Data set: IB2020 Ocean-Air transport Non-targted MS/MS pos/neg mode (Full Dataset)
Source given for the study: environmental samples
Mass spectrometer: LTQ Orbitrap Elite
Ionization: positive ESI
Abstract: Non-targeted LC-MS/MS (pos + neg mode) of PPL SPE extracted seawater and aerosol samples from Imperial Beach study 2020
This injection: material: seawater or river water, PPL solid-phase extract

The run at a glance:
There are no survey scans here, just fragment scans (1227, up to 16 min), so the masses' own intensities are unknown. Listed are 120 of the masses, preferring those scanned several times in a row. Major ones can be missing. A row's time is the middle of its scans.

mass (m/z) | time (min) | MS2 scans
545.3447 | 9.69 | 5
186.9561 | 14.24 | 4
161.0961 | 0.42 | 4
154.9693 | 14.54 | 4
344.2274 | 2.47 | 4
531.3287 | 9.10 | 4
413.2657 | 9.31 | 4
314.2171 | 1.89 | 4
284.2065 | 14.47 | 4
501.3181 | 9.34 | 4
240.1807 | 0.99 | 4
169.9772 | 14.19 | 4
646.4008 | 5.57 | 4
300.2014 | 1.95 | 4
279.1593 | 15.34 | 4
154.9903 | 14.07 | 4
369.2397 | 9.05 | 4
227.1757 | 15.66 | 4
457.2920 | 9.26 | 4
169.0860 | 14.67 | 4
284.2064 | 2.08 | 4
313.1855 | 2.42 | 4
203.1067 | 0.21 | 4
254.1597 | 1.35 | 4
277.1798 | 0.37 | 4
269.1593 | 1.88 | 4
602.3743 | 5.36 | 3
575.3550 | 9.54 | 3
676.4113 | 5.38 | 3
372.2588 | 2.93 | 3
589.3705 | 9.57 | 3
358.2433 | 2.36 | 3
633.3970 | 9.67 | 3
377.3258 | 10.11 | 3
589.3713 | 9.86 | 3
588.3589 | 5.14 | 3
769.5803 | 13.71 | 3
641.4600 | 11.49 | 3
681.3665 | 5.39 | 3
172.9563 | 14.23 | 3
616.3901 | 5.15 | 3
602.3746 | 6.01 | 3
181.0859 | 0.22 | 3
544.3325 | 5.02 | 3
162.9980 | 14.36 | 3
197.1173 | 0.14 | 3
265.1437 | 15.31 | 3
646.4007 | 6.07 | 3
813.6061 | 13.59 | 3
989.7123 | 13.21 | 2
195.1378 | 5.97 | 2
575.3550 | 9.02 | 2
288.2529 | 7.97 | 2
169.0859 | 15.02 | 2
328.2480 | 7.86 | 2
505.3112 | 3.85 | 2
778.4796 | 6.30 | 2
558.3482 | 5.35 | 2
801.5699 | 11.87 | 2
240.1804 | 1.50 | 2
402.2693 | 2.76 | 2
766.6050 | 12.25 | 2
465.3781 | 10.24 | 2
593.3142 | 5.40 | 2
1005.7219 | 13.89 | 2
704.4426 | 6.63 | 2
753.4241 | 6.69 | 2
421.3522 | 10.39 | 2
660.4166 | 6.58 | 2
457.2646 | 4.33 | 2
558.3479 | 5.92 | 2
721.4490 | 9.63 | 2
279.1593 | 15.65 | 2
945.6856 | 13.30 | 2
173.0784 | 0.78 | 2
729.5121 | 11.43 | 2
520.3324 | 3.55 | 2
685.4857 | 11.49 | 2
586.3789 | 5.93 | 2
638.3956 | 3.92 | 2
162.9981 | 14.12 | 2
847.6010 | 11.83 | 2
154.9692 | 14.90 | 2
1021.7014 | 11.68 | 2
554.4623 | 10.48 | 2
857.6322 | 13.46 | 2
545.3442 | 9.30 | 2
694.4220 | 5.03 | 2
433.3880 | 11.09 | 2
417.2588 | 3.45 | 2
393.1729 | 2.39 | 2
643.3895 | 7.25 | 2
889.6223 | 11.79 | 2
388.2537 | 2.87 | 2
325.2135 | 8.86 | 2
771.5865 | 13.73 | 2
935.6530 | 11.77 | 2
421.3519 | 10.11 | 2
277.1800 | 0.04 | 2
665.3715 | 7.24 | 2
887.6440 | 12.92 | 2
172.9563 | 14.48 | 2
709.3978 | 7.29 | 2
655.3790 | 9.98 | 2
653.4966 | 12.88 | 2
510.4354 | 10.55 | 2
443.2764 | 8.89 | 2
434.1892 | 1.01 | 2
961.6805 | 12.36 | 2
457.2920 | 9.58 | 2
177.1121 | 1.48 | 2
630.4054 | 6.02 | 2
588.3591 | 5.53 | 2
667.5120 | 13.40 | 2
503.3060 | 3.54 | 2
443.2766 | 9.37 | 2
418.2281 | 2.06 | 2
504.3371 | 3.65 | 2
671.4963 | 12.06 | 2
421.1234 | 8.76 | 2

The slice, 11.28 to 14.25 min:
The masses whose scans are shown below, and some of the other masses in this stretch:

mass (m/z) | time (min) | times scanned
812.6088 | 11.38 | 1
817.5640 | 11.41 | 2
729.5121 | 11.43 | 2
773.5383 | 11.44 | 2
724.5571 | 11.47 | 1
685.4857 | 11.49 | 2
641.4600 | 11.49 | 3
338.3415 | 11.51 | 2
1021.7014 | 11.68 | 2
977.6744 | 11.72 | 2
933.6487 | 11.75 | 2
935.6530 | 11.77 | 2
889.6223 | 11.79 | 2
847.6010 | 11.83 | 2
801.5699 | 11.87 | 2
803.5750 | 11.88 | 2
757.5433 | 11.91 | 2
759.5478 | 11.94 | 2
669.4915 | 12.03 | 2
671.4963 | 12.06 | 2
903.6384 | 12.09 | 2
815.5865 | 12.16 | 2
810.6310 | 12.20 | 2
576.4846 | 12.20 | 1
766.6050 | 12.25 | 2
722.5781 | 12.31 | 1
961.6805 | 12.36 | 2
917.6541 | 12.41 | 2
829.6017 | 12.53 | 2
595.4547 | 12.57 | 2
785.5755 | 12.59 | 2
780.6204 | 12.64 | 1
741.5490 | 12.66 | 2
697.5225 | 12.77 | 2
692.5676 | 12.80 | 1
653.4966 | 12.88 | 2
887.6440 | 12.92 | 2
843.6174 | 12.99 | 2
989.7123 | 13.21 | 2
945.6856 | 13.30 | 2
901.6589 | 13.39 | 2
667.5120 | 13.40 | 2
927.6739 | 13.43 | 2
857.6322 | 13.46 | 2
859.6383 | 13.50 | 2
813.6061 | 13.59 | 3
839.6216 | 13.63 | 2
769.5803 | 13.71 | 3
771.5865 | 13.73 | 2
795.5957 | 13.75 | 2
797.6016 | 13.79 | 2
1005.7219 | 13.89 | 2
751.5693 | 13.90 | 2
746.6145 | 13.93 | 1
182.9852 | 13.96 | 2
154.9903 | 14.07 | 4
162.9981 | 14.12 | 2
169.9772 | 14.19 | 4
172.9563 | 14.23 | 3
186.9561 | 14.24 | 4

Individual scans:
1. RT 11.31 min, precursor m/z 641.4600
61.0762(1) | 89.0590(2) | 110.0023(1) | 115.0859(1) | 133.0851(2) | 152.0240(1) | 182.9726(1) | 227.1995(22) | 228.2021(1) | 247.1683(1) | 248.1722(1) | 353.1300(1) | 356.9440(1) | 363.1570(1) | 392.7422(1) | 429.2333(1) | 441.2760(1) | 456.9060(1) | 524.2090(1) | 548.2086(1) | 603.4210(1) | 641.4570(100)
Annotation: Likely formula C34H66O9 ([M+Na]+, ion C34H66NaO9+). This scan alone may not settle the call.
Assigned peaks: 227.1995 = C14H27O2+; 247.1683 = C16H23O2+; 641.4570 = C34H66NaO9+ (precursor)
Ranked candidates for C34H66O9 [M+Na]+: CCCCCCCCCCCC(=O)OCCOCCOCCOCCOCCOCCOC(=O)CCCCCCCCC 31%; not listed 69%

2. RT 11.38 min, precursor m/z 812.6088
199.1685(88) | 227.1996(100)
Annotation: Likely CCCCCCCCCCCC(=O)OCCOCCOCCOCCOCCOCCOCCOCCOCCOCCOC(=O)CCCCCCCCC or a close isomer (C42H82O13, [M+NH4]+). Likely class: Glycerolipids.
Assigned peaks: 199.1685 = C12H23O2+; 227.1996 = C14H27O2+

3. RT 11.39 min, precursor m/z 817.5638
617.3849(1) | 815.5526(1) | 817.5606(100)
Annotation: Comes out with scan 2, and the two masses fit one molecule, C42H82O13, as [M+NH4]+ there and [M+Na]+ here. The ion is then C42H82NaO13+.

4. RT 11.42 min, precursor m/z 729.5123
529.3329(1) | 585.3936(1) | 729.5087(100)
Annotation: [M+Na]+ of C38H74O11; a weak lead is CCCCCCCCCCCC(=O)OCCOCCOCCOCCOCCOCCOCCOCCOC(=O)CCCCCCCCC or something close to it. Another ion of the same compound would help confirm this.
Assigned peaks: 529.3329 = C26H50NaO9+; 585.3936 = C30H58NaO9+; 729.5087 = C38H74NaO11+ (precursor)

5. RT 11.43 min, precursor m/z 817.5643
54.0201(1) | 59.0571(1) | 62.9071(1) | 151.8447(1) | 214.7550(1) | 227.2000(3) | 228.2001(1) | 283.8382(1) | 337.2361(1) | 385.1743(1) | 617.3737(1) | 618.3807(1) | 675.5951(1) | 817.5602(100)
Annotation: Elutes with scan 2, and the two masses fit one molecule, C42H82O13, as [M+NH4]+ there and [M+Na]+ here. The ion is then C42H82NaO13+.

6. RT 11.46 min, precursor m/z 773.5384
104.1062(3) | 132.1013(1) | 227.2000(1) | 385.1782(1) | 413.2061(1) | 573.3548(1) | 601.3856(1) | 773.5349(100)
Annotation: Composition C40H78NaO12+; not identified further. Another ion of the same compound would help confirm this.

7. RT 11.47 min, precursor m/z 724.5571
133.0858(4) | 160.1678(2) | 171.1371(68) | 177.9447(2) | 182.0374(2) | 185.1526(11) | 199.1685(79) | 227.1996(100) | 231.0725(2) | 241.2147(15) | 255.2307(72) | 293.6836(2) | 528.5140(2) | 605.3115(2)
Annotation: Comes out with scan 4, and the two masses fit one molecule, C38H74O11, as [M+Na]+ there and [M+NH4]+ here. [M+NH4]+ of C38H74O11; a weak lead is CCCCCCCCCCCC(=O)OCCOCCOCCOCCOCCOCCOCCOCCOC(=O)CCCCCCCCC or something close to it.
Assigned peaks: 171.1371 = C10H19O2+; 185.1526 = C11H21O2+; 199.1685 = C12H23O2+; 227.1996 = C14H27O2+; 241.2147 = C15H29O2+; 255.2307 = C16H31O2+

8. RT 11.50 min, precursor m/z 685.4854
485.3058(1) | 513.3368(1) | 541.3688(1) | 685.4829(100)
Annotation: Likely formula C36H70O10 ([M+Na]+, ion C36H70NaO10+). This scan alone may not settle the call.
Assigned peaks: 485.3058 = C24H46NaO8+; 513.3368 = C26H50NaO8+; 541.3688 = C28H54NaO8+; 685.4829 = C36H70NaO10+ (precursor)
Ranked candidates for C36H70O10 [M+Na]+: CCCCCCCCCCCC(=O)OCCOCCOCCOCCOCCOCCOCCOC(=O)CCCCCCCCC 29%; not listed 71%

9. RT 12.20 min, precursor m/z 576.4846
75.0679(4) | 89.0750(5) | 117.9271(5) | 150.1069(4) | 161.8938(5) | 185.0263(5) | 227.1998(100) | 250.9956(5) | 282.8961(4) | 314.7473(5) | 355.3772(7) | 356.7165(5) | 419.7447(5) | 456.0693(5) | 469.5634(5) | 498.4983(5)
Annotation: Tentative composition C32H66NO7+. This scan alone may not settle the call.
Assigned peaks: 227.1998 = C14H27O2+

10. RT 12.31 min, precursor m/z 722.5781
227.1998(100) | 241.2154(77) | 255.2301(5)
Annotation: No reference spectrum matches. Formula candidates: C39H80NO10+, score 0.48.

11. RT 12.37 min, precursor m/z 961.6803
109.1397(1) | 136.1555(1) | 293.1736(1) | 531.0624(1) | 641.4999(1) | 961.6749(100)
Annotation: Tentative composition C50H98NaO15+. Another ion of the same compound would help confirm this.

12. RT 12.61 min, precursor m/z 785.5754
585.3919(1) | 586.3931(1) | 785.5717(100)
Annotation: Tentative composition C42H82NaO11+. Another ion of the same compound would help confirm this.

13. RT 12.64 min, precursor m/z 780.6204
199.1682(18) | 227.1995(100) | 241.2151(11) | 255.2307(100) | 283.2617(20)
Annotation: Tentative composition C42H86NO11+.
Assigned peaks: 199.1682 = C12H23O2+; 227.1995 = C14H27O2+; 241.2151 = C15H29O2+; 255.2307 = C16H31O2+; 283.2617 = C18H35O2+
Ranked candidates for C42H82O11 [M+NH4]+: CCCCCCCCCCCCCC(=O)OCCOCCOCCOCCOCCOCCOCCOCCOC(=O)CCCCCCCCCCC (in silico) 21%; not listed 79%

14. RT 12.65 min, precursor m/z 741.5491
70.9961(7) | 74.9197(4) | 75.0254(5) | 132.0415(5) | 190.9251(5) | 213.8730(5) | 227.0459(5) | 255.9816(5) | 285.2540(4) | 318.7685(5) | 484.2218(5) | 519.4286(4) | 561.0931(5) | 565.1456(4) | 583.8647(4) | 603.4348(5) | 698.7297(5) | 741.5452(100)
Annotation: Tentative composition C40H78NaO10+. Another ion of the same compound would help confirm this.

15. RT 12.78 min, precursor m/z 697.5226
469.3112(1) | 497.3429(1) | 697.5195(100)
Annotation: Likely formula C38H74O9 ([M+Na]+, ion C38H74NaO9+).
Assigned peaks: 469.3112 = C24H46NaO7+; 497.3429 = C26H50NaO7+; 697.5195 = C38H74NaO9+ (precursor)
Ranked candidates for C38H74O9 [M+Na]+: CCCCCCCCCCCCCC(=O)OCCOCCOCCOCCOCCOCCOC(=O)CCCCCCCCCCC (in silico) 13%; CCCCCCCCCCCCCC(=O)OCC(COC(COCCO)COCCO)OC(=O)CCCCCCCCCCCCC 4%; not listed 83%

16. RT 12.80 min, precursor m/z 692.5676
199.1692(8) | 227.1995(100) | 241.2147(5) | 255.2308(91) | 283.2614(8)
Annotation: Elutes with scan 15, and together they fit one molecule, C38H74O9, as [M+Na]+ there and [M+NH4]+ here. That would make the ion C38H78NO9+.
Assigned peaks: 199.1692 = C12H23O2+; 227.1995 = C14H27O2+; 241.2147 = C15H29O2+; 255.2308 = C16H31O2+; 283.2614 = C18H35O2+
Ranked candidates for C38H74O9 [M+NH4]+: CCCCCCCCCCCCCC(=O)OCCOCCOCCOCCOCCOCCOC(=O)CCCCCCCCCCC (in silico) 22%; not listed 78%

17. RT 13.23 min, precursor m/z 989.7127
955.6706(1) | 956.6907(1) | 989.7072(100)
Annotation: Tentative composition C52H102NaO15+. Another ion of the same compound would help confirm this.

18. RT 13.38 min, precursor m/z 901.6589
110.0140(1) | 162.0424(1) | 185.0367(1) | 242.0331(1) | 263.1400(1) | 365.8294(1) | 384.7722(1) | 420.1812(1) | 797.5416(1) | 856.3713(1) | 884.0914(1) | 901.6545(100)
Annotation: Tentative composition C48H94NaO13+. Another ion of the same compound would help confirm this.

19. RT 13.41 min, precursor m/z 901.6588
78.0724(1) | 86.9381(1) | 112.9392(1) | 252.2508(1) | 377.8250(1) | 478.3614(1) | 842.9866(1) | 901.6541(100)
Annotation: Tentative composition C48H94NaO13+. Another ion of the same compound would help confirm this.

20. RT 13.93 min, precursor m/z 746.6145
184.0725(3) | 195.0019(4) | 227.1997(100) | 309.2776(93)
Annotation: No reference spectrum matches. Formula candidates: C42H84NO9+, score 0.37.

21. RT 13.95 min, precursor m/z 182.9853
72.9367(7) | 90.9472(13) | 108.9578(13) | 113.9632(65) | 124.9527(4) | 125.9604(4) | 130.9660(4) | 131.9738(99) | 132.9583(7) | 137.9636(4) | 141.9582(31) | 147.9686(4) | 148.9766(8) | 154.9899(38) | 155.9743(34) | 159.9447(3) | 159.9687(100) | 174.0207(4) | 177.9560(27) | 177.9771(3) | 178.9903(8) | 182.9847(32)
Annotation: Reads as inorganic or metal-containing ion.

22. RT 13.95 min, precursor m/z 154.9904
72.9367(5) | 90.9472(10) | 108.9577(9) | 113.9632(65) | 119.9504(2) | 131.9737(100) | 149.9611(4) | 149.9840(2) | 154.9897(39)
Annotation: Reads as inorganic or metal-containing ion.

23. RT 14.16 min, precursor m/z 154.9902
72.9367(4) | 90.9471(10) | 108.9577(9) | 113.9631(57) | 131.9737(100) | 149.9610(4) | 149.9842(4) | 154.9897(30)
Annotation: Reads as inorganic or metal-containing ion.

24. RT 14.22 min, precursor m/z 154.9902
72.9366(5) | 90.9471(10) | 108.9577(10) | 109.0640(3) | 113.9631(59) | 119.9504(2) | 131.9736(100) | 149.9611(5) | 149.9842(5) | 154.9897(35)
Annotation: Reads as inorganic or metal-containing ion.

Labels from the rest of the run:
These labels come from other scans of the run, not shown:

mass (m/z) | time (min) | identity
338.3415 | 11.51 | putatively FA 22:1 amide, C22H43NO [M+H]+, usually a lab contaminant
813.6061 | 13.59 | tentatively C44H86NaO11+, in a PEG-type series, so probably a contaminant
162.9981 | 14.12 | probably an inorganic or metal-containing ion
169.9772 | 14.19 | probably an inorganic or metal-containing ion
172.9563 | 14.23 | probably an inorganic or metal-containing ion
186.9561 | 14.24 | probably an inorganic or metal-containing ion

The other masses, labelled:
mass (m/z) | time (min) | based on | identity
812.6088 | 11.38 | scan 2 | likely CCCCCCCCCCCC(=O)OCCOCCOCCOCCOCCOCCOCCOCCOCCOCCOC(=O)CCCCCCCCC or an isomer, C42H82O13 [M+NH4]+, usually a lab contaminant
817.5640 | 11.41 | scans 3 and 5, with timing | probably [M+Na]+ of the molecule that gives 812.6088 (C42H82O13), usually a lab contaminant
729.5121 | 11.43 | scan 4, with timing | probably [M+Na]+ of the molecule that gives 724.5571 (C38H74O11), usually a lab contaminant
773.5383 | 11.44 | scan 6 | probably C40H78NaO12+
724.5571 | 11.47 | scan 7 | tentatively CCCCCCCCCCCC(=O)OCCOCCOCCOCCOCCOCCOCCOCCOC(=O)CCCCCCCCC or an isomer, C38H74O11 [M+NH4]+, usually a lab contaminant
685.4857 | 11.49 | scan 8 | probably C36H70O10 [M+Na]+
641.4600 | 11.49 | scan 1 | probably C34H66O9 [M+Na]+
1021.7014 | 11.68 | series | likely a PEG-type polymer or detergent, in a series 44.026 Da apart in neutral mass
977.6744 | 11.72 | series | likely a PEG-type polymer or detergent, in a series 44.026 Da apart in neutral mass
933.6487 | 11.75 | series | likely a PEG-type polymer or detergent, in a series 44.026 Da apart in neutral mass
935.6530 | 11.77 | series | likely a PEG-type polymer or detergent, in a series 44.026 Da apart in neutral mass
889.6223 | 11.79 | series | likely a PEG-type polymer or detergent, in a series 44.026 Da apart in neutral mass
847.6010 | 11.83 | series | likely a PEG-type polymer or detergent, in a series 44.026 Da apart in neutral mass
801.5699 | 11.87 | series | likely a PEG-type polymer or detergent, in a series 44.026 Da apart in neutral mass
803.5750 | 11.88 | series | likely a PEG-type polymer or detergent, in a series 44.026 Da apart in neutral mass
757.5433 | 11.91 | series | likely a PEG-type polymer or detergent, in a series 44.026 Da apart in neutral mass
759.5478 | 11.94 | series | likely a PEG-type polymer or detergent, in a series 44.026 Da apart in neutral mass
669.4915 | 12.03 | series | likely a PEG-type polymer or detergent, in a series 44.026 Da apart in neutral mass
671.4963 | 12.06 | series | likely a PEG-type polymer or detergent, in a series 44.026 Da apart in neutral mass
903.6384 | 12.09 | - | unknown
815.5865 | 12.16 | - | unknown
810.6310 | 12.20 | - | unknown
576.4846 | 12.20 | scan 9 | tentatively C32H66NO7+
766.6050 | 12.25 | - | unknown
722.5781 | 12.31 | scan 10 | unknown
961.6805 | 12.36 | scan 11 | tentatively C50H98NaO15+, in a PEG-type series, so probably a contaminant
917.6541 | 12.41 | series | likely a PEG-type polymer or detergent, in a series 44.026 Da apart in neutral mass
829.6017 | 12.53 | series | likely a PEG-type polymer or detergent, in a series 44.026 Da apart in neutral mass
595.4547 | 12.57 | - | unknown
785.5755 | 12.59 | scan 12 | tentatively C42H82NaO11+, in a PEG-type series, so probably a contaminant
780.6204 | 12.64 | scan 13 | tentatively C42H86NO11+
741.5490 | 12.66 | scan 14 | tentatively C40H78NaO10+, in a PEG-type series, so probably a contaminant
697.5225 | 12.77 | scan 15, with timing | probably [M+Na]+ of the molecule that gives 692.5676 (C38H74O9)
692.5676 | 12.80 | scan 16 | probably C38H74O9 [M+NH4]+
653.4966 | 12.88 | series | likely a PEG-type polymer or detergent, in a series 44.026 Da apart in neutral mass
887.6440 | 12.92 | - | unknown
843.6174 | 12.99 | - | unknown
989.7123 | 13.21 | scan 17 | tentatively C52H102NaO15+, in a PEG-type series, so probably a contaminant
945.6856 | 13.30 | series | likely a PEG-type polymer or detergent, in a series 44.026 Da apart in neutral mass
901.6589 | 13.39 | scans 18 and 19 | tentatively C48H94NaO13+, in a PEG-type series, so probably a contaminant
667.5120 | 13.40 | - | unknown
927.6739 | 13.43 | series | likely a PEG-type polymer or detergent, in a series 44.026 Da apart in neutral mass
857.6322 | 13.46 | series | likely a PEG-type polymer or detergent, in a series 44.026 Da apart in neutral mass
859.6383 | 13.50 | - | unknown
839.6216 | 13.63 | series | likely a PEG-type polymer or detergent, in a series 44.026 Da apart in neutral mass
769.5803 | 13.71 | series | likely a PEG-type polymer or detergent, in a series 44.026 Da apart in neutral mass
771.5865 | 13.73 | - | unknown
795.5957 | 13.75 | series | likely a PEG-type polymer or detergent, in a series 44.026 Da apart in neutral mass
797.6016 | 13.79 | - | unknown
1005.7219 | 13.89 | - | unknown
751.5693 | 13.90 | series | likely a PEG-type polymer or detergent, in a series 44.026 Da apart in neutral mass
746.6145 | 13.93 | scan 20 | unknown
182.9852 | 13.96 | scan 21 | probably an inorganic or metal-containing ion
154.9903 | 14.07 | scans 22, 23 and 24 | probably an inorganic or metal-containing ion

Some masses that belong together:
- At 11.38 min, 2 masses probably come from one molecule, likely CCCCCCCCCCCC(=O)OCCOCCOCCOCCOCCOCCOCCOCCOCCOCCOC(=O)CCCCCCCCC or an isomer (C42H82O13), usually a lab contaminant: 812.6088 [M+NH4]+ and 817.5640 [M+Na]+.
- At 11.47 min, 2 masses probably come from one molecule, tentatively CCCCCCCCCCCC(=O)OCCOCCOCCOCCOCCOCCOCCOCCOC(=O)CCCCCCCCC or an isomer (C38H74O11), usually a lab contaminant: 724.5571 [M+NH4]+ and 729.5121 [M+Na]+.
- At 12.80 min, 2 masses probably come from one molecule, C38H74O9: 692.5676 [M+NH4]+ and 697.5225 [M+Na]+.